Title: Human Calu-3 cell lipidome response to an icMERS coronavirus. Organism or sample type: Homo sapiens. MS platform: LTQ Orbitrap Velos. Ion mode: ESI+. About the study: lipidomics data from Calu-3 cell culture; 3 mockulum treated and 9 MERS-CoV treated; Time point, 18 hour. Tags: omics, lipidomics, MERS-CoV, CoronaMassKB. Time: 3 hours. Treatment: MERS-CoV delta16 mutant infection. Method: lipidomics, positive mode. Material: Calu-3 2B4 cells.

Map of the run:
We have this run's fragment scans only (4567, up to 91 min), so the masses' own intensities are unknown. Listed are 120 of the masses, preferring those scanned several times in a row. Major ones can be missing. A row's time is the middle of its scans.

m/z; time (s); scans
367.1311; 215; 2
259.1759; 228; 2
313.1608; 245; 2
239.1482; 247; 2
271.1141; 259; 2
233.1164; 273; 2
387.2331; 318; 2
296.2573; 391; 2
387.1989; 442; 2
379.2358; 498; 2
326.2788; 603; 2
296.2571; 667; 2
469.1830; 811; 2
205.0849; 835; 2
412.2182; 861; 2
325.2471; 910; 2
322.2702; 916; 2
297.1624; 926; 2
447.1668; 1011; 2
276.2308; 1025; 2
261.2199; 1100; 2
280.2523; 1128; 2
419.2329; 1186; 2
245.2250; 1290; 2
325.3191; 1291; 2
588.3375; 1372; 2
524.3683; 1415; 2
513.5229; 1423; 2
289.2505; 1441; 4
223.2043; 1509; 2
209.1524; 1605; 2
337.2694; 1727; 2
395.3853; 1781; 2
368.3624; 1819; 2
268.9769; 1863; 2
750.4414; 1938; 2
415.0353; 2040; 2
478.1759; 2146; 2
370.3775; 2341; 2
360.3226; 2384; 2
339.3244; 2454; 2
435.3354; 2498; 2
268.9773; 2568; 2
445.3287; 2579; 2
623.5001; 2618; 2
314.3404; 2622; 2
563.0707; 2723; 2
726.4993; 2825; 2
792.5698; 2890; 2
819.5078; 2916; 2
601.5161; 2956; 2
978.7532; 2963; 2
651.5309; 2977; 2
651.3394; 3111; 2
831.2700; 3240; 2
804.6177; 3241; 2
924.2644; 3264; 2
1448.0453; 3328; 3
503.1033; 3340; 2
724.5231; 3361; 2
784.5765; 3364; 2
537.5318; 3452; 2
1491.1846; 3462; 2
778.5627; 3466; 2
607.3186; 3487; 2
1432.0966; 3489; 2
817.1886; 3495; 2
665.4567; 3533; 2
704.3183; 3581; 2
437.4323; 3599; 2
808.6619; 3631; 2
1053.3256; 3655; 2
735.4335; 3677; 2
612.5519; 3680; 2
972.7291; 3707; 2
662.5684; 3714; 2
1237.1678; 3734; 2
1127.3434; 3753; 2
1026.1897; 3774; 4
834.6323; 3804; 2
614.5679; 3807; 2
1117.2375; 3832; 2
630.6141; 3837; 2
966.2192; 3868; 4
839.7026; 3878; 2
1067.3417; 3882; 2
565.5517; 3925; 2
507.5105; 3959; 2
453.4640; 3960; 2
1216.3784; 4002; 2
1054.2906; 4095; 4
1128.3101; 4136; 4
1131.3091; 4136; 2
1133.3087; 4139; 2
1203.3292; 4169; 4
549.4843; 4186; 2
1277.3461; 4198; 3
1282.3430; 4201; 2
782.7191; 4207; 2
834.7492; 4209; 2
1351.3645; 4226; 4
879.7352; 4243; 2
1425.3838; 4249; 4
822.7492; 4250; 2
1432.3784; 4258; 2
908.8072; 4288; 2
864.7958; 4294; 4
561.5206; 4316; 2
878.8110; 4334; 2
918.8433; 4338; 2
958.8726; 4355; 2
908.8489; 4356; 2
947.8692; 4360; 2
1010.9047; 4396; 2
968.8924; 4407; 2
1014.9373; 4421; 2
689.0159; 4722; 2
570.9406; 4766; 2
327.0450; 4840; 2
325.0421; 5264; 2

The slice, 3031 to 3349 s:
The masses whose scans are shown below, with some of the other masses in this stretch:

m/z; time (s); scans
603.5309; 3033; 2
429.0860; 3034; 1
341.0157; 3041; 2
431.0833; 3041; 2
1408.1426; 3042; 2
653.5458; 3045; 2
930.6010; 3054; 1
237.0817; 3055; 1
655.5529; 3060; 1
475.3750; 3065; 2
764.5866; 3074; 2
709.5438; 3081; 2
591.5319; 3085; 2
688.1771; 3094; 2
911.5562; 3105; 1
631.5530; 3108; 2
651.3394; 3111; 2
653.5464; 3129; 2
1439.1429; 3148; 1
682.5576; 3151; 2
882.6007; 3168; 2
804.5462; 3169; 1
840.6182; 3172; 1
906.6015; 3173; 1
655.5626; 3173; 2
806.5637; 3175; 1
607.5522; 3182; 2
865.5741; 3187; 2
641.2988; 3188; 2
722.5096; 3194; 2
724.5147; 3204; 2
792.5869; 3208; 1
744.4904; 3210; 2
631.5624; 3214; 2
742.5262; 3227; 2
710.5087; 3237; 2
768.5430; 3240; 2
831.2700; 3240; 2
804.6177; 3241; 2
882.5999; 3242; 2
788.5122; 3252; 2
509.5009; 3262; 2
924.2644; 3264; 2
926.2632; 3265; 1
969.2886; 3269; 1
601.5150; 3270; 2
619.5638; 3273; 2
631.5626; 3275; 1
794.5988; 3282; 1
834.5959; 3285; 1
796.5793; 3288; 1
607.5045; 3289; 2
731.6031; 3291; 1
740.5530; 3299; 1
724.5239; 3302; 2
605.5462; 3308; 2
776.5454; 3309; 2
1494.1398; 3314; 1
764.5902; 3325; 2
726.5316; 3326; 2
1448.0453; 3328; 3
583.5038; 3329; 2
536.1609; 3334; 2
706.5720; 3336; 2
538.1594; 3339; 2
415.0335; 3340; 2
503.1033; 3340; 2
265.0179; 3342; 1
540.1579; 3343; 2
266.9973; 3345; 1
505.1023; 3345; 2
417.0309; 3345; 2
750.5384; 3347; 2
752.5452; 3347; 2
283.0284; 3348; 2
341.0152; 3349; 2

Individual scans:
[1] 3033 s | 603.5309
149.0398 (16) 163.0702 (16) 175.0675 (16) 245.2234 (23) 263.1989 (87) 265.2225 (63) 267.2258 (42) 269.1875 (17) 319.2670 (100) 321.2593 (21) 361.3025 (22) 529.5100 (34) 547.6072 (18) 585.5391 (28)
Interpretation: Tentative composition C39H71O4+.

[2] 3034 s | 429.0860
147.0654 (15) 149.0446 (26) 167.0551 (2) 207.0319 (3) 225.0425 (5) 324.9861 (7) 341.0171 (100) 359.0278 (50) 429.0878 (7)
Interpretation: Likely siloxane background ion.

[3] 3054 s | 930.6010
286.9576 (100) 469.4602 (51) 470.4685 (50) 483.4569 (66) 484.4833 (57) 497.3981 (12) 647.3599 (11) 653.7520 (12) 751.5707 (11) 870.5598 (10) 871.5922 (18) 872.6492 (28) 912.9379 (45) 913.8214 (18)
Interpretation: A weak lead: PI 40:5, C49H85O13P, [M+NH4]+.
Peak formulas, by exact mass:
  469.4602 = C30H61O3+
  483.4569 = C34H59O+
  497.3981 = C33H53O3+
  751.5707 = C44H79O9+
  871.5922 = C47H86NO11P+•

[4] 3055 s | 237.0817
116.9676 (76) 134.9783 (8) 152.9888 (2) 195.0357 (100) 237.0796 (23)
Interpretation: Likely inorganic or metal-containing ion.

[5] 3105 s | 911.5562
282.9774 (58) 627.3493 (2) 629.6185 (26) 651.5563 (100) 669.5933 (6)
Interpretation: Ion C47H85NaO13P+, likely [M+Na]+ of C47H85O13P; structure open. A better scan would help confirm this.
Peak formulas, by exact mass:
  629.6185 = C41H82NaO2+
  651.5563 = C40H75O6+

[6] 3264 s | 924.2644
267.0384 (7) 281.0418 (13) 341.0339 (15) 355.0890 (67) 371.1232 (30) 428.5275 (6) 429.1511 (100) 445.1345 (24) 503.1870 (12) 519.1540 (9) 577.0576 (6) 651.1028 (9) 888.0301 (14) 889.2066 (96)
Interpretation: Likely siloxane background ion. A better scan would help confirm this.

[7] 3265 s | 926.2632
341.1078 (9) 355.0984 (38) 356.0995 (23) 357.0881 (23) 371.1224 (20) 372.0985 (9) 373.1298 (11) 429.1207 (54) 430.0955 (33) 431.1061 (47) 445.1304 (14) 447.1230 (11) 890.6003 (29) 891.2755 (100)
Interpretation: Likely siloxane background ion. A better scan would help confirm this.

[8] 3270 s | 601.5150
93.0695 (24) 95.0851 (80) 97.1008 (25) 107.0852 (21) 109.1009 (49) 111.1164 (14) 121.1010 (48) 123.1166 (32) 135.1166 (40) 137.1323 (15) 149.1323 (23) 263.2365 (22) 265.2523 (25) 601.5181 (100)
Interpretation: Ion C39H69O4+, likely [M+H-H2O]+ of C39H70O5; structure open.
Peak formulas, by exact mass:
  93.0695 = C7H9+
  95.0851 = C7H11+
  97.1008 = C7H13+
  107.0852 = C8H11+
  109.1009 = C8H13+
  111.1164 = C8H15+
  121.1010 = C9H13+
  123.1166 = C9H15+
  135.1166 = C10H15+
  137.1323 = C10H17+
  149.1323 = C11H17+
  263.2365 = C18H31O+
  265.2523 = C18H33O+
  601.5181 = C39H69O4+ (precursor)

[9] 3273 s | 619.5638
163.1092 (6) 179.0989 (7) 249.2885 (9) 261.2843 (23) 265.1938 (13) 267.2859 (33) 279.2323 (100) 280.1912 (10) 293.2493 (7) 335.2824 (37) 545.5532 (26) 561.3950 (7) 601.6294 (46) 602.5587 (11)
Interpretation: Ion formula C40H75O4+; adduct and structure open. A better scan would help confirm this.

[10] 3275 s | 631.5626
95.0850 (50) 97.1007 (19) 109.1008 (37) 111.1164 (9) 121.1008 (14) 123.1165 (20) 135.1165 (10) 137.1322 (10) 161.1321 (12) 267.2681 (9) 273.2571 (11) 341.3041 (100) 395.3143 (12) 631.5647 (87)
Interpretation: Ion C41H75O4+, likely [M+H-H2O]+ of C41H76O5; structure open. Class: Glycerolipids.
Peak formulas, by exact mass:
  95.0850 = C7H11+
  97.1007 = C7H13+
  109.1008 = C8H13+
  111.1164 = C8H15+
  121.1008 = C9H13+
  123.1165 = C9H15+
  135.1165 = C10H15+
  137.1322 = C10H17+
  161.1321 = C12H17+
  267.2681 = C18H35O+
  273.2571 = C20H33+
  341.3041 = C21H41O3+
  395.3143 = C24H43O4+
  631.5647 = C41H75O4+ (precursor)

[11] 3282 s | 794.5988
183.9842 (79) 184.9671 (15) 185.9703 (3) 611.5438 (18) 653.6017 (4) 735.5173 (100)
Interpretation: Tentative composition C46H85NO7P+. A better scan would help confirm this.

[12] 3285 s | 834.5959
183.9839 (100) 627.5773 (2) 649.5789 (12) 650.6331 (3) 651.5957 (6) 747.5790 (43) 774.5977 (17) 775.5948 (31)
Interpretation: Tentative composition C48H85NO8P+. A better scan would help confirm this.

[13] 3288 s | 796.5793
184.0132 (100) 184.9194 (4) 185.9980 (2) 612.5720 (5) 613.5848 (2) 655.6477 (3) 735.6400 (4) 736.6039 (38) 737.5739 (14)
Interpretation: Tentative composition C45H83NO8P+. A better scan would help confirm this.
Peak formulas, by exact mass:
  612.5720 = C41H74NO2+

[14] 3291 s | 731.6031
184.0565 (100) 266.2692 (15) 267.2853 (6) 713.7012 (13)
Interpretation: Tentative composition C41H84N2O6P+. A better scan would help confirm this. Some main peaks are unassigned, so the spectrum may be mixed.

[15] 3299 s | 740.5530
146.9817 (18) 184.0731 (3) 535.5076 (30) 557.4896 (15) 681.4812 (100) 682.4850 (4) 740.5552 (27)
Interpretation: A weak lead: PC O-32:1, C40H80NO7P, [M+Na]+.
Peak formulas, by exact mass:
  146.9817 = C2H5NaO4P+
  535.5076 = C35H67O3+
  681.4812 = C37H71NaO7P+ loss of C3H9N
  740.5552 = C40H80NNaO7P+ (precursor)

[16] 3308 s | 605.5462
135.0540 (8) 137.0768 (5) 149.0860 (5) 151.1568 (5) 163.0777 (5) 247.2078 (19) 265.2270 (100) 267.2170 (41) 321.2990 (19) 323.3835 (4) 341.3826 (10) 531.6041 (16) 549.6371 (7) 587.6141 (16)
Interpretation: Ion formula C39H73O4+; adduct and structure open. A better scan would help confirm this.

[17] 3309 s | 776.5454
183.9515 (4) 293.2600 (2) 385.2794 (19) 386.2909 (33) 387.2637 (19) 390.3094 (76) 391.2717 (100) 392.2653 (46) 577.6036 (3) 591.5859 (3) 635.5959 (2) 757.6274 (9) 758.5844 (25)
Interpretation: Tentative composition C45H77NO7P+. The selected precursor is its M+2 isotope peak.

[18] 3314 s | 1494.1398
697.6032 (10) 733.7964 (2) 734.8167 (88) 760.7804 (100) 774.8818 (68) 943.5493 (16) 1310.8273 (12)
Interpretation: Tentative composition C80H164N2NaO16P2+. Another ion of the same compound would help confirm this. Some main peaks are unassigned, so the spectrum may be mixed.

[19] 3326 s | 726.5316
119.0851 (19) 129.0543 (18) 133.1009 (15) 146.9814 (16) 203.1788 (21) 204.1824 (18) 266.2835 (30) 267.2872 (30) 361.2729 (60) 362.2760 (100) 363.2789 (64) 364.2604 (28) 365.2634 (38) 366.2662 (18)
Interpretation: Tentative composition C41H75NO7P+. The selected precursor is its M+2 isotope peak.

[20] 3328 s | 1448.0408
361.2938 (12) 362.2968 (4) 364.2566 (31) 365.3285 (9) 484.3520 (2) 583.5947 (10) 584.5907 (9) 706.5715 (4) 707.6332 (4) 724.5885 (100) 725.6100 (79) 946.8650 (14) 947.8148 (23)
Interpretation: Tentative composition C82H149N2O14P2+. Another ion of the same compound would help confirm this. Some main peaks are unassigned, so the spectrum may be mixed.

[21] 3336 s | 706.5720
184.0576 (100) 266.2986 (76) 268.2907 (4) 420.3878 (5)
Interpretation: Tentative composition C39H81NO7P+. A better scan would help confirm this.

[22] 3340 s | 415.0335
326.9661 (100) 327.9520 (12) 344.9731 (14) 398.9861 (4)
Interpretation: Likely inorganic or metal-containing ion.

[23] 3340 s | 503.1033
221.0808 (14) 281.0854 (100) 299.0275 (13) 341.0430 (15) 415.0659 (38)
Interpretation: Likely siloxane background ion. A better scan would help confirm this.

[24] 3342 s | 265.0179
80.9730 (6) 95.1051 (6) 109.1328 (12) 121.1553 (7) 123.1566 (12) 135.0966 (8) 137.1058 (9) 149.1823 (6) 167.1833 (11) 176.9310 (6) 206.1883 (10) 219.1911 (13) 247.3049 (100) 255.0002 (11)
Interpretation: Likely inorganic or metal-containing ion. A better scan would help confirm this.

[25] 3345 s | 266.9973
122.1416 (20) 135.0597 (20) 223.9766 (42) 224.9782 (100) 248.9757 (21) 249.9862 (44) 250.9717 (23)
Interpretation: Likely inorganic or metal-containing ion. A better scan would help confirm this.

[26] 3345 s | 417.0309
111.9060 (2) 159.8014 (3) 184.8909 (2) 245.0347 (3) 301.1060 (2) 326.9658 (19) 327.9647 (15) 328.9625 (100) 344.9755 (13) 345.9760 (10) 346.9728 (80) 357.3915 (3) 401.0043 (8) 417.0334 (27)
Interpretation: Likely inorganic or metal-containing ion.

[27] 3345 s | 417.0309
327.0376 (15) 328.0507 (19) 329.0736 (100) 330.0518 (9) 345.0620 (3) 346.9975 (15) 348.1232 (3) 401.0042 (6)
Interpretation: Likely inorganic or metal-containing ion. A better scan would help confirm this.

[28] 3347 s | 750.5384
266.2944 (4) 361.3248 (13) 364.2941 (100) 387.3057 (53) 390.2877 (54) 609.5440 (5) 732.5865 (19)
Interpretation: Tentative composition C43H77NO7P+. A better scan would help confirm this.

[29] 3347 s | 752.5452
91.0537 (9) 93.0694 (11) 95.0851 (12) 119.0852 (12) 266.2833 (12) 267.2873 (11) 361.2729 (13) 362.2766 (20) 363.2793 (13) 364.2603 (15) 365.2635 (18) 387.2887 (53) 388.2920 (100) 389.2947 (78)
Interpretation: Fragments with one fitting formula: 119.0852 C9H11+, 95.0851 C7H11+, 93.0694 C7H9+, 91.0537 C7H7+.

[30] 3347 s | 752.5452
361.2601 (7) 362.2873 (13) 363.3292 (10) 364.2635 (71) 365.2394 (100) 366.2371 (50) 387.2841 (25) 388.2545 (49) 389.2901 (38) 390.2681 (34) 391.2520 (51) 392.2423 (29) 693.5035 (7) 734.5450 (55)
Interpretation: Tentative composition C43H77NO7P+. The selected precursor is its M+2 isotope peak.

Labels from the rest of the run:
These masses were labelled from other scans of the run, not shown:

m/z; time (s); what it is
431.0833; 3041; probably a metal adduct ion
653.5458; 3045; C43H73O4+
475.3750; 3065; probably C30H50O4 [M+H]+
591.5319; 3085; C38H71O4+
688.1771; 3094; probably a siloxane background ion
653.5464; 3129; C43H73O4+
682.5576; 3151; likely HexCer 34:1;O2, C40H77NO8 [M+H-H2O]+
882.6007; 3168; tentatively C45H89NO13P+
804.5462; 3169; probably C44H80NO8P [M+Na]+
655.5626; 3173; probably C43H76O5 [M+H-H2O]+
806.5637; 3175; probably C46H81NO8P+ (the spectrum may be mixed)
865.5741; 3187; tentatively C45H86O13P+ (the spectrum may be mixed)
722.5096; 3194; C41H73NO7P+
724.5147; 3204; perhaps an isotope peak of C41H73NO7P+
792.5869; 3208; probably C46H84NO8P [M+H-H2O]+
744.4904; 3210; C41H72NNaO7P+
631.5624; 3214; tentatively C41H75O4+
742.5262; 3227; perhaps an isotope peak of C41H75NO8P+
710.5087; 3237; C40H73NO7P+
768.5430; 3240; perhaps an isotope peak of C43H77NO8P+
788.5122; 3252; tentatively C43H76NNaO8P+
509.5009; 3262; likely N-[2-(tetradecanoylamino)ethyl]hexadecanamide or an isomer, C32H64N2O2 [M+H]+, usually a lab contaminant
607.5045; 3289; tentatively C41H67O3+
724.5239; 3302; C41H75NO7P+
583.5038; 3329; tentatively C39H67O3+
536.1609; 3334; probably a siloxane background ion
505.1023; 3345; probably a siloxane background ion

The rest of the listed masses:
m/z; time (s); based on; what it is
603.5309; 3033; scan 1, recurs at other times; tentatively C39H71O4+ (perhaps background, or a peak's tail)
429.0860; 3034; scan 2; probably a siloxane background ion
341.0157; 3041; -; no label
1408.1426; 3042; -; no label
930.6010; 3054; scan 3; tentatively PI 40:5, C49H85O13P [M+NH4]+
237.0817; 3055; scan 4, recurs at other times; probably an inorganic or metal-containing ion (perhaps background, or a peak's tail)
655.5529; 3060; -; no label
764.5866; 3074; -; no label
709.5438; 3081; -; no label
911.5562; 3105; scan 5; probably C47H85O13P [M+Na]+
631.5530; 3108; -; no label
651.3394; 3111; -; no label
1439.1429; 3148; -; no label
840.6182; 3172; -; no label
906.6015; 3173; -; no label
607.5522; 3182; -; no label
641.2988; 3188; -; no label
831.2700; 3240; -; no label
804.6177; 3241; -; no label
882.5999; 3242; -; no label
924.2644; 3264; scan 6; probably a siloxane background ion
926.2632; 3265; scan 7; probably a siloxane background ion
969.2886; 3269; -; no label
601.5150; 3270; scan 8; probably C39H70O5 [M+H-H2O]+
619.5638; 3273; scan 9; probably C40H75O4+
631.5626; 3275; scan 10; probably C41H76O5 [M+H-H2O]+
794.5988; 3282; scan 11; tentatively C46H85NO7P+
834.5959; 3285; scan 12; tentatively C48H85NO8P+
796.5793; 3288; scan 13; tentatively C45H83NO8P+
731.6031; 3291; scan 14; tentatively C41H84N2O6P+ (the spectrum may be mixed)
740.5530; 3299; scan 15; tentatively PC O-32:1, C40H80NO7P [M+Na]+
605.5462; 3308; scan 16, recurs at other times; probably C39H73O4+ (perhaps background, or a peak's tail)
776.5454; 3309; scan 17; perhaps an isotope peak of C45H77NO7P+
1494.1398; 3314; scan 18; tentatively C80H164N2NaO16P2+ (the spectrum may be mixed)
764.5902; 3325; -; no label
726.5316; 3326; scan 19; perhaps an isotope peak of C41H75NO7P+
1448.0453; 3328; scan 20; tentatively C82H149N2O14P2+ (the spectrum may be mixed)
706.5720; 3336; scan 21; tentatively C39H81NO7P+
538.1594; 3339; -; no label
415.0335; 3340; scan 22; probably an inorganic or metal-containing ion
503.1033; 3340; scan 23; probably a siloxane background ion
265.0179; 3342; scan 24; probably an inorganic or metal-containing ion
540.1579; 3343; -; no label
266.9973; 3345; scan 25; probably an inorganic or metal-containing ion
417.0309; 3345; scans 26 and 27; probably an inorganic or metal-containing ion
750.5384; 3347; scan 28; tentatively C43H77NO7P+
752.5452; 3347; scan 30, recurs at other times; perhaps an isotope peak of C43H77NO7P+ (perhaps background, or a peak's tail)
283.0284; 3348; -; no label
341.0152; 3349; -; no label